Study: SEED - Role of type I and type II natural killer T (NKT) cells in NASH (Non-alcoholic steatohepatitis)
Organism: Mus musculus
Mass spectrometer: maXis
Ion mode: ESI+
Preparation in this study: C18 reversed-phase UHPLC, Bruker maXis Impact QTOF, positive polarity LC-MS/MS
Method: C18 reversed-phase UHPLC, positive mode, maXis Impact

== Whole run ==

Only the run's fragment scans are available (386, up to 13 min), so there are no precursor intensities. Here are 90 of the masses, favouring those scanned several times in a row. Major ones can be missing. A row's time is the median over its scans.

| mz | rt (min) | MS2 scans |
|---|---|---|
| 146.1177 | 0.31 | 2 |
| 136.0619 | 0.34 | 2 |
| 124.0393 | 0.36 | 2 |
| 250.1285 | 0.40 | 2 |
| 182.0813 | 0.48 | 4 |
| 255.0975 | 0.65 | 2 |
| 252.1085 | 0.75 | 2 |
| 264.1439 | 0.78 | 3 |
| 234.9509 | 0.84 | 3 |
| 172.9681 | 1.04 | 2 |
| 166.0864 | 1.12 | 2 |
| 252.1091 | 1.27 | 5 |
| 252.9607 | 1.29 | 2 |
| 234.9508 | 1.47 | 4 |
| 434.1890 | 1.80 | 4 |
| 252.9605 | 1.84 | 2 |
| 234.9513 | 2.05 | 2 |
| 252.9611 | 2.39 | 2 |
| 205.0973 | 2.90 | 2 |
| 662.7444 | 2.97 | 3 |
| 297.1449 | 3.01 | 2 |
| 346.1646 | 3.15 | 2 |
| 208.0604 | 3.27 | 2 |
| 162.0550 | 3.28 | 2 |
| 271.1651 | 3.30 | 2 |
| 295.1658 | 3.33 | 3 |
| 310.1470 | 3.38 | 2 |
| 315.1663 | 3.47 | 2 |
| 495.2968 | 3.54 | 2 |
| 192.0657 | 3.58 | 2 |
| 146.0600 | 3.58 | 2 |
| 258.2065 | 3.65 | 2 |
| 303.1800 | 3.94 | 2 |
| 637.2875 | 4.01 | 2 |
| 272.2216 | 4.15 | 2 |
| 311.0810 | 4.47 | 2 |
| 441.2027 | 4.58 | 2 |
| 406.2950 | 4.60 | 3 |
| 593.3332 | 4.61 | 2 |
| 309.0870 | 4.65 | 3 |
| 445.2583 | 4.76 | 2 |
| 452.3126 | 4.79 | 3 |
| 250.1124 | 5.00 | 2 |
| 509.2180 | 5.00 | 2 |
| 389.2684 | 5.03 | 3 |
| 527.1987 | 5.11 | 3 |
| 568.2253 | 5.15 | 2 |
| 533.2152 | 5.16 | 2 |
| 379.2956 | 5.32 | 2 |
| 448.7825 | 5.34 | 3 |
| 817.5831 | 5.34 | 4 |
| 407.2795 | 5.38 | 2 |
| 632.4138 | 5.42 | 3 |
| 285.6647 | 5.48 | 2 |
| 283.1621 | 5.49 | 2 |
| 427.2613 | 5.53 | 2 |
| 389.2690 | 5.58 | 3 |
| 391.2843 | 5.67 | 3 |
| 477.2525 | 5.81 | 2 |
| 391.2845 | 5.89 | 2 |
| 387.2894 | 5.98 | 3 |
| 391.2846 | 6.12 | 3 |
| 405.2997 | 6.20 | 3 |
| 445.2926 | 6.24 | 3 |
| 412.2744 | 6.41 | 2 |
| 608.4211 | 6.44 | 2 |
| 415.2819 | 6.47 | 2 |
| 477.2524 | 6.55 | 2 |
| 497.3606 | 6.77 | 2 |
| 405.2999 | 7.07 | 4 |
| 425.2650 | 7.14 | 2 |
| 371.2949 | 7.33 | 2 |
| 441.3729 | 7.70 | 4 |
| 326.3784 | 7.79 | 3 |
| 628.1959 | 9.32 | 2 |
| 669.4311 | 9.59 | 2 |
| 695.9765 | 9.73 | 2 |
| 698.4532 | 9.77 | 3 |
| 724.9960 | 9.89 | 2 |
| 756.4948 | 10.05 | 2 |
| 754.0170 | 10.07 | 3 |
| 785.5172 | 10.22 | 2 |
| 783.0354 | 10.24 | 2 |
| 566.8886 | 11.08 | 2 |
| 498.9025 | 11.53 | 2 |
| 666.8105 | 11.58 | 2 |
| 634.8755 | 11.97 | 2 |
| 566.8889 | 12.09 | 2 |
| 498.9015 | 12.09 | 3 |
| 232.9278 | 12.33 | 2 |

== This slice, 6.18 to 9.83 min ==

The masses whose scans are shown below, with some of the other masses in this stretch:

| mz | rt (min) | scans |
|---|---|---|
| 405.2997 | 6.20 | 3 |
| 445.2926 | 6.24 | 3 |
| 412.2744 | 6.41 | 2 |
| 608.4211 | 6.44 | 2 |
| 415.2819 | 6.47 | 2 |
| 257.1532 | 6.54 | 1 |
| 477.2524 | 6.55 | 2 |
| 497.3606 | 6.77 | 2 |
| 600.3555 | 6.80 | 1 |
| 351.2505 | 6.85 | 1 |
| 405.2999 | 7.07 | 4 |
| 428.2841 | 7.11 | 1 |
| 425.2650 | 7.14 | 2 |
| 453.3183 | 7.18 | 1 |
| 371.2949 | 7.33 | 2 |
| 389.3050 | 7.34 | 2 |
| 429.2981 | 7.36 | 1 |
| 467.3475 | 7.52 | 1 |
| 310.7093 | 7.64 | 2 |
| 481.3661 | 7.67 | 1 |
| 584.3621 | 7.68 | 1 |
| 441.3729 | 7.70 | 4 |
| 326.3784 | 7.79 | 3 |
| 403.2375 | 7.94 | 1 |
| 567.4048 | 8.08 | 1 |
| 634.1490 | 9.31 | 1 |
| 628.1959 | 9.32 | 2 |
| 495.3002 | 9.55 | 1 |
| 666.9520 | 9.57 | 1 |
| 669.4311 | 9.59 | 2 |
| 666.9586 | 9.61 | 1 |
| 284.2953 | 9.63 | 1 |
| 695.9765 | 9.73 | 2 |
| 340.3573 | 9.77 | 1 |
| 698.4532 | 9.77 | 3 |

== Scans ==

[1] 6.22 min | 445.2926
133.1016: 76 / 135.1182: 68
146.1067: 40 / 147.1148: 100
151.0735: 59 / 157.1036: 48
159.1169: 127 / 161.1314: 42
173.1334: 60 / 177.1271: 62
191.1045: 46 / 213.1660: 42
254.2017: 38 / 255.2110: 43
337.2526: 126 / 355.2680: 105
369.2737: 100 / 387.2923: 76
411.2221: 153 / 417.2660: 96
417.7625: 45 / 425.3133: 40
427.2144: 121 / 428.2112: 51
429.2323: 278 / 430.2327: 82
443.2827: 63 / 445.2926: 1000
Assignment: Best ion formula, uncertain: C25H42NaO5+.

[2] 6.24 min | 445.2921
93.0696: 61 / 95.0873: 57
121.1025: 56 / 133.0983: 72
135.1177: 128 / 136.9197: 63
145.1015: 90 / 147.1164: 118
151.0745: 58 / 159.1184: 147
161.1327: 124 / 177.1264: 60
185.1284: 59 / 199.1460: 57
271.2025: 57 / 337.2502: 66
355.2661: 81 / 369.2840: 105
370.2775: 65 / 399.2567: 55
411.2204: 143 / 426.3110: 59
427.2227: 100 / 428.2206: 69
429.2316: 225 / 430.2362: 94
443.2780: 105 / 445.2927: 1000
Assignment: Best ion formula, uncertain: C25H42NaO5+. A better scan would help confirm this.

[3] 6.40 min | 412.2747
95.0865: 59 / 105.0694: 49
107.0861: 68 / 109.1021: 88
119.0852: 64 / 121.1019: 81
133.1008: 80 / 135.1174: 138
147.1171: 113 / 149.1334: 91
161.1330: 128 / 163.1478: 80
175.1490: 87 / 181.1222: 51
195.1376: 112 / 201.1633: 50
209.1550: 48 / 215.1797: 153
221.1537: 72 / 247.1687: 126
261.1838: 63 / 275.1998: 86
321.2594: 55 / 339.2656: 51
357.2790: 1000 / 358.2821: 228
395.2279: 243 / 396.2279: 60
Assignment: Low-mass fragments fit 163.1478 C12H19+, 161.1330 C12H17+, 147.1171 C11H15+, 135.1174 C10H15+, 133.1008 C10H13+, 121.1019 C9H13+, 119.0852 C9H11+, 107.0861 C8H11+.

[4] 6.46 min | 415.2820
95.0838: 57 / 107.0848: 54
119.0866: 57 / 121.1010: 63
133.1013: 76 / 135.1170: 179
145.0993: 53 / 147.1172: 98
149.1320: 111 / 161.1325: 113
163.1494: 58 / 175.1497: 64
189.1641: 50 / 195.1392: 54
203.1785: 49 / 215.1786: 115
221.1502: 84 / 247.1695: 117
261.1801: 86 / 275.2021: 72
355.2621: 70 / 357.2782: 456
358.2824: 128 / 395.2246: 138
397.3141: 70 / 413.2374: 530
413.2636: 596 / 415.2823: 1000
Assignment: Ion formula C24H40NaO4+; adduct and structure open.

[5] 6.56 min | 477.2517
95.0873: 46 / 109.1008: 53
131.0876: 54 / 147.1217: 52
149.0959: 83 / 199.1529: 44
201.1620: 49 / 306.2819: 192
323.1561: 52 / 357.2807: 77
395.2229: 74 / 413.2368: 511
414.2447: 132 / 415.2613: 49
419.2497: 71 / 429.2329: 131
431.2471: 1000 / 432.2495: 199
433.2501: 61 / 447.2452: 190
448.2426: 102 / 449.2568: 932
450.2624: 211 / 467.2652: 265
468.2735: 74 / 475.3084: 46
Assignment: Losses from the precursor: CO to 449.2568, CH2O2 to 431.2471, CH2O2 + H2O to 413.2368. Low-mass fragments fit 109.1008 C8H13+.

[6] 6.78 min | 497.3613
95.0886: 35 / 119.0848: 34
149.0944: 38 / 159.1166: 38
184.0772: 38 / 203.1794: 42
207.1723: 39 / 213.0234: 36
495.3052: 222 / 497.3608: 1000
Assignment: Best ion formula, uncertain: C30H50NaO4+. A better scan would help confirm this.

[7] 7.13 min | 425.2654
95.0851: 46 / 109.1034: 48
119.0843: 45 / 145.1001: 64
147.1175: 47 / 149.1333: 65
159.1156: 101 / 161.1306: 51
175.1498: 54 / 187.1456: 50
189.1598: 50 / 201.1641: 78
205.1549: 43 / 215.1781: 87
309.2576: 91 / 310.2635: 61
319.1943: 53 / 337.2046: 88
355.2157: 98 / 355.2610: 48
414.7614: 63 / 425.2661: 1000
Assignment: Best ion formula, uncertain: C25H38NaO4+. Estimated probability 0.78.
Peak formulas, by exact mass:
425.2661: C25H38NaO4+ (precursor)
355.2610: C22H36NaO2+ loss of C3H2O2
309.2576: C23H33+
201.1641: C15H21+
149.1333: C11H17+
147.1175: C11H15+
95.0851: C7H11+

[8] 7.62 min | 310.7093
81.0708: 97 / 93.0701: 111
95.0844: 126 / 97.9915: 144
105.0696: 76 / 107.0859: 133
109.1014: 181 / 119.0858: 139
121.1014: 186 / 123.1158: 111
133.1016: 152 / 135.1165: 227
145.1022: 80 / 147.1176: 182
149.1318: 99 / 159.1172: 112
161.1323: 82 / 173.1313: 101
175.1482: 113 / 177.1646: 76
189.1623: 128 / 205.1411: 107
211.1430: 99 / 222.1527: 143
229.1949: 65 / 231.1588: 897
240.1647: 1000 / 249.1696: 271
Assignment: Low-mass fragments fit 109.1014 C8H13+, 107.0859 C8H11+, 105.0696 C8H9+, 93.0701 C7H9+.

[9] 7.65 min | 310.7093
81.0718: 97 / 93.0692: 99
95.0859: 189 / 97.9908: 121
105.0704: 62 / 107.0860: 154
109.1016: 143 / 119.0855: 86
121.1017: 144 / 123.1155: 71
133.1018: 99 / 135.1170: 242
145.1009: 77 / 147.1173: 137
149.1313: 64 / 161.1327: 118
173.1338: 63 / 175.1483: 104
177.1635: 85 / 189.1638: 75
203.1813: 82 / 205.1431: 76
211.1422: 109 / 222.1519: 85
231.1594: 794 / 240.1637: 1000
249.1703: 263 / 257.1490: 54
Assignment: Low-mass fragments fit 109.1016 C8H13+, 107.0860 C8H11+, 105.0704 C8H9+, 95.0859 C7H11+.

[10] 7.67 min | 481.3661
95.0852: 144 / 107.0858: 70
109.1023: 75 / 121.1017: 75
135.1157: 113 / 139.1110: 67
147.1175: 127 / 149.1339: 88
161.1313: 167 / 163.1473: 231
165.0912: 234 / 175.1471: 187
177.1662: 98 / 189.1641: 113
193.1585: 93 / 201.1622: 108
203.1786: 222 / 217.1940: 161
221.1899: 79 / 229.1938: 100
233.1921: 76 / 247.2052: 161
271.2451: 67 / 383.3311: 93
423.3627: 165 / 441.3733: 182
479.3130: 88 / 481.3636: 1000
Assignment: Likely formula C30H50O3 ([M+Na]+, ion C30H50NaO3+). A better scan would help confirm this. Estimated probability 0.81.
Peak formulas, by exact mass:
481.3636: C30H50NaO3+ (precursor)
441.3733: C30H49O2+ loss of HNaO
423.3627: C30H47O+
383.3311: C27H43O+ loss of C3H7NaO2
247.2052: C17H27O+
221.1899: C15H25O+
193.1585: C13H21O+
189.1641: C14H21+
165.0912: C10H13O2+
147.1175: C11H15+
139.1110: C9H15O+
121.1017: C9H13+
107.0858: C8H11+
95.0852: C7H11+

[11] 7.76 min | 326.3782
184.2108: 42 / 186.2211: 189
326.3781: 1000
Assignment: Tentatively Didecyl-dimethylammonium, CCCCCCCCCC[N+](C)(C)CCCCCCCCCC or a related isomer (C22H48N, [M]+). Estimated probability 0.58. Likely class: Organonitrogen compounds. A better scan would help confirm this.
Peak formulas, by exact mass:
326.3781: C22H48N+ (precursor)
186.2211: C12H28N+

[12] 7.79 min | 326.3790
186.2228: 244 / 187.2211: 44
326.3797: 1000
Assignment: Tentatively Didecyl-dimethylammonium, CCCCCCCCCC[N+](C)(C)CCCCCCCCCC or a related isomer (C22H48N, [M]+). Estimated probability 0.57. Likely class: Organonitrogen compounds. A better scan would help confirm this.
Peak formulas, by exact mass:
326.3797: C22H48N+ (precursor)
186.2228: C12H28N+

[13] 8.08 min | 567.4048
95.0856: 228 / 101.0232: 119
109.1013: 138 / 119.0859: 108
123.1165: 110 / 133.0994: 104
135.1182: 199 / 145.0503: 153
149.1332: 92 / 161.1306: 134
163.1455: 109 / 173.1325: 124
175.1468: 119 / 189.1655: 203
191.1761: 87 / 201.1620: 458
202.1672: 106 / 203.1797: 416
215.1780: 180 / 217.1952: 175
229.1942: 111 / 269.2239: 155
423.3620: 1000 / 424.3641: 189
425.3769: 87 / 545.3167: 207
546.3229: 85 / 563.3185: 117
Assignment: Best ion formula, uncertain: C36H55O5+. Estimated probability 0.84. Likely class: Prenol lipids.
Peak formulas, by exact mass:
425.3769: C30H49O+
423.3620: C30H47O+
217.1952: C16H25+
203.1797: C15H23+
173.1325: C13H17+
149.1332: C11H17+
145.0503: C6H9O4+
123.1165: C9H15+
119.0859: C9H11+
109.1013: C8H13+
101.0232: C4H5O3+
95.0856: C7H11+

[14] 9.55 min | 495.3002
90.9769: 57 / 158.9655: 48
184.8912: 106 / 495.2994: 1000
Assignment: Best ion formula, uncertain: C33H39N2O2+. A better scan would help confirm this.

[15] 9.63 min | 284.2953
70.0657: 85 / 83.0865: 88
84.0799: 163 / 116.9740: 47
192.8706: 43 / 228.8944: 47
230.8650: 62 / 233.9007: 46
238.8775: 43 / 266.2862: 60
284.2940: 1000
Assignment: Best ion formula, uncertain: C18H38NO+.

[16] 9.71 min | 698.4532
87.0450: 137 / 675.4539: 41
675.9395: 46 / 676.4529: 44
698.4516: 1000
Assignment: Reads as siloxane background ion. A better scan would help confirm this. Estimated probability 0.93.

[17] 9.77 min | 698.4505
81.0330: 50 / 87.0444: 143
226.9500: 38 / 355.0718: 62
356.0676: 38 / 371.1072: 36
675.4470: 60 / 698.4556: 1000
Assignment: Reads as siloxane background ion. A better scan would help confirm this. Estimated probability 0.93.

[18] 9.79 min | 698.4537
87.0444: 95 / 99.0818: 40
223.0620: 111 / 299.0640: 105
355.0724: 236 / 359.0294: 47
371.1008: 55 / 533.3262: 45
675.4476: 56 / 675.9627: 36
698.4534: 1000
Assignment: Reads as siloxane background ion. Estimated probability 0.95.

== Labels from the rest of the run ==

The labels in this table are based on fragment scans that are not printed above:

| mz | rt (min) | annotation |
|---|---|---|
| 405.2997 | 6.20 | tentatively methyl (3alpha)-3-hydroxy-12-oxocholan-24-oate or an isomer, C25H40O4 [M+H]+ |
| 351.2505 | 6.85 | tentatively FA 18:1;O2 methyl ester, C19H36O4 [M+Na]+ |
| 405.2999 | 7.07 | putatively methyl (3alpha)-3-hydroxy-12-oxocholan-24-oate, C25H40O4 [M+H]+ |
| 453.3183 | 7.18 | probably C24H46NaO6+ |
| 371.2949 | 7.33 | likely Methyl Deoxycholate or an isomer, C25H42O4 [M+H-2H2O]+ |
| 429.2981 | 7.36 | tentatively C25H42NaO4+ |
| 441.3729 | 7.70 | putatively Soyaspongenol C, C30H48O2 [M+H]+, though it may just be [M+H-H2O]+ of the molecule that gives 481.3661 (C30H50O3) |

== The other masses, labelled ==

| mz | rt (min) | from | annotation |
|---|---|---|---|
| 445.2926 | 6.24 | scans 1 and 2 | tentatively C25H42NaO5+ |
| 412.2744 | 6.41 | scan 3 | unassigned |
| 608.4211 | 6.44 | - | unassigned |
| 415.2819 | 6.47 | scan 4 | probably C24H40NaO4+ |
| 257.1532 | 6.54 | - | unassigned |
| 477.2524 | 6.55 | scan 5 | unassigned |
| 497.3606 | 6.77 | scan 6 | tentatively C30H50NaO4+ |
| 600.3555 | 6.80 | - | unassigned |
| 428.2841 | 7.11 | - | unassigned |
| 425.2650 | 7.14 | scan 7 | tentatively C25H38NaO4+ |
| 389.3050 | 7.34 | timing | probably [M+H-H2O]+ of the molecule that gives 371.2949 (likely Methyl Deoxycholate or an isomer) |
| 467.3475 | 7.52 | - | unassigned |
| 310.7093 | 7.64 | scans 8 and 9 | unassigned |
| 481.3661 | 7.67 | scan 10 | probably C30H50O3 [M+Na]+ |
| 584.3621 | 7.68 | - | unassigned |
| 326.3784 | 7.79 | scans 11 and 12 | tentatively Didecyl-dimethylammonium or an isomer, C22H48N [M]+, usually a lab contaminant |
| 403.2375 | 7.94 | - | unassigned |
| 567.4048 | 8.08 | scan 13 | tentatively C36H55O5+ |
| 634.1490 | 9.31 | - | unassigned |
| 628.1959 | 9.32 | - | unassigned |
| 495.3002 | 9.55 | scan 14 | tentatively C33H39N2O2+ |
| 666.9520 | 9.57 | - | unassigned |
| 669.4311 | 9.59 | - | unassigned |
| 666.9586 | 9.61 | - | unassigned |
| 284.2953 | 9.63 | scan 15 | tentatively C18H38NO+ |
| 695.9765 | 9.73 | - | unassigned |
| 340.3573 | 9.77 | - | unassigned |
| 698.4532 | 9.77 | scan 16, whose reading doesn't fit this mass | unassigned |

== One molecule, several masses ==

- At 7.33 min, 2 masses probably come from one molecule, likely Methyl Deoxycholate or an isomer (C25H42O4): 371.2949 [M+H-2H2O]+ and 389.3050 [M+H-H2O]+.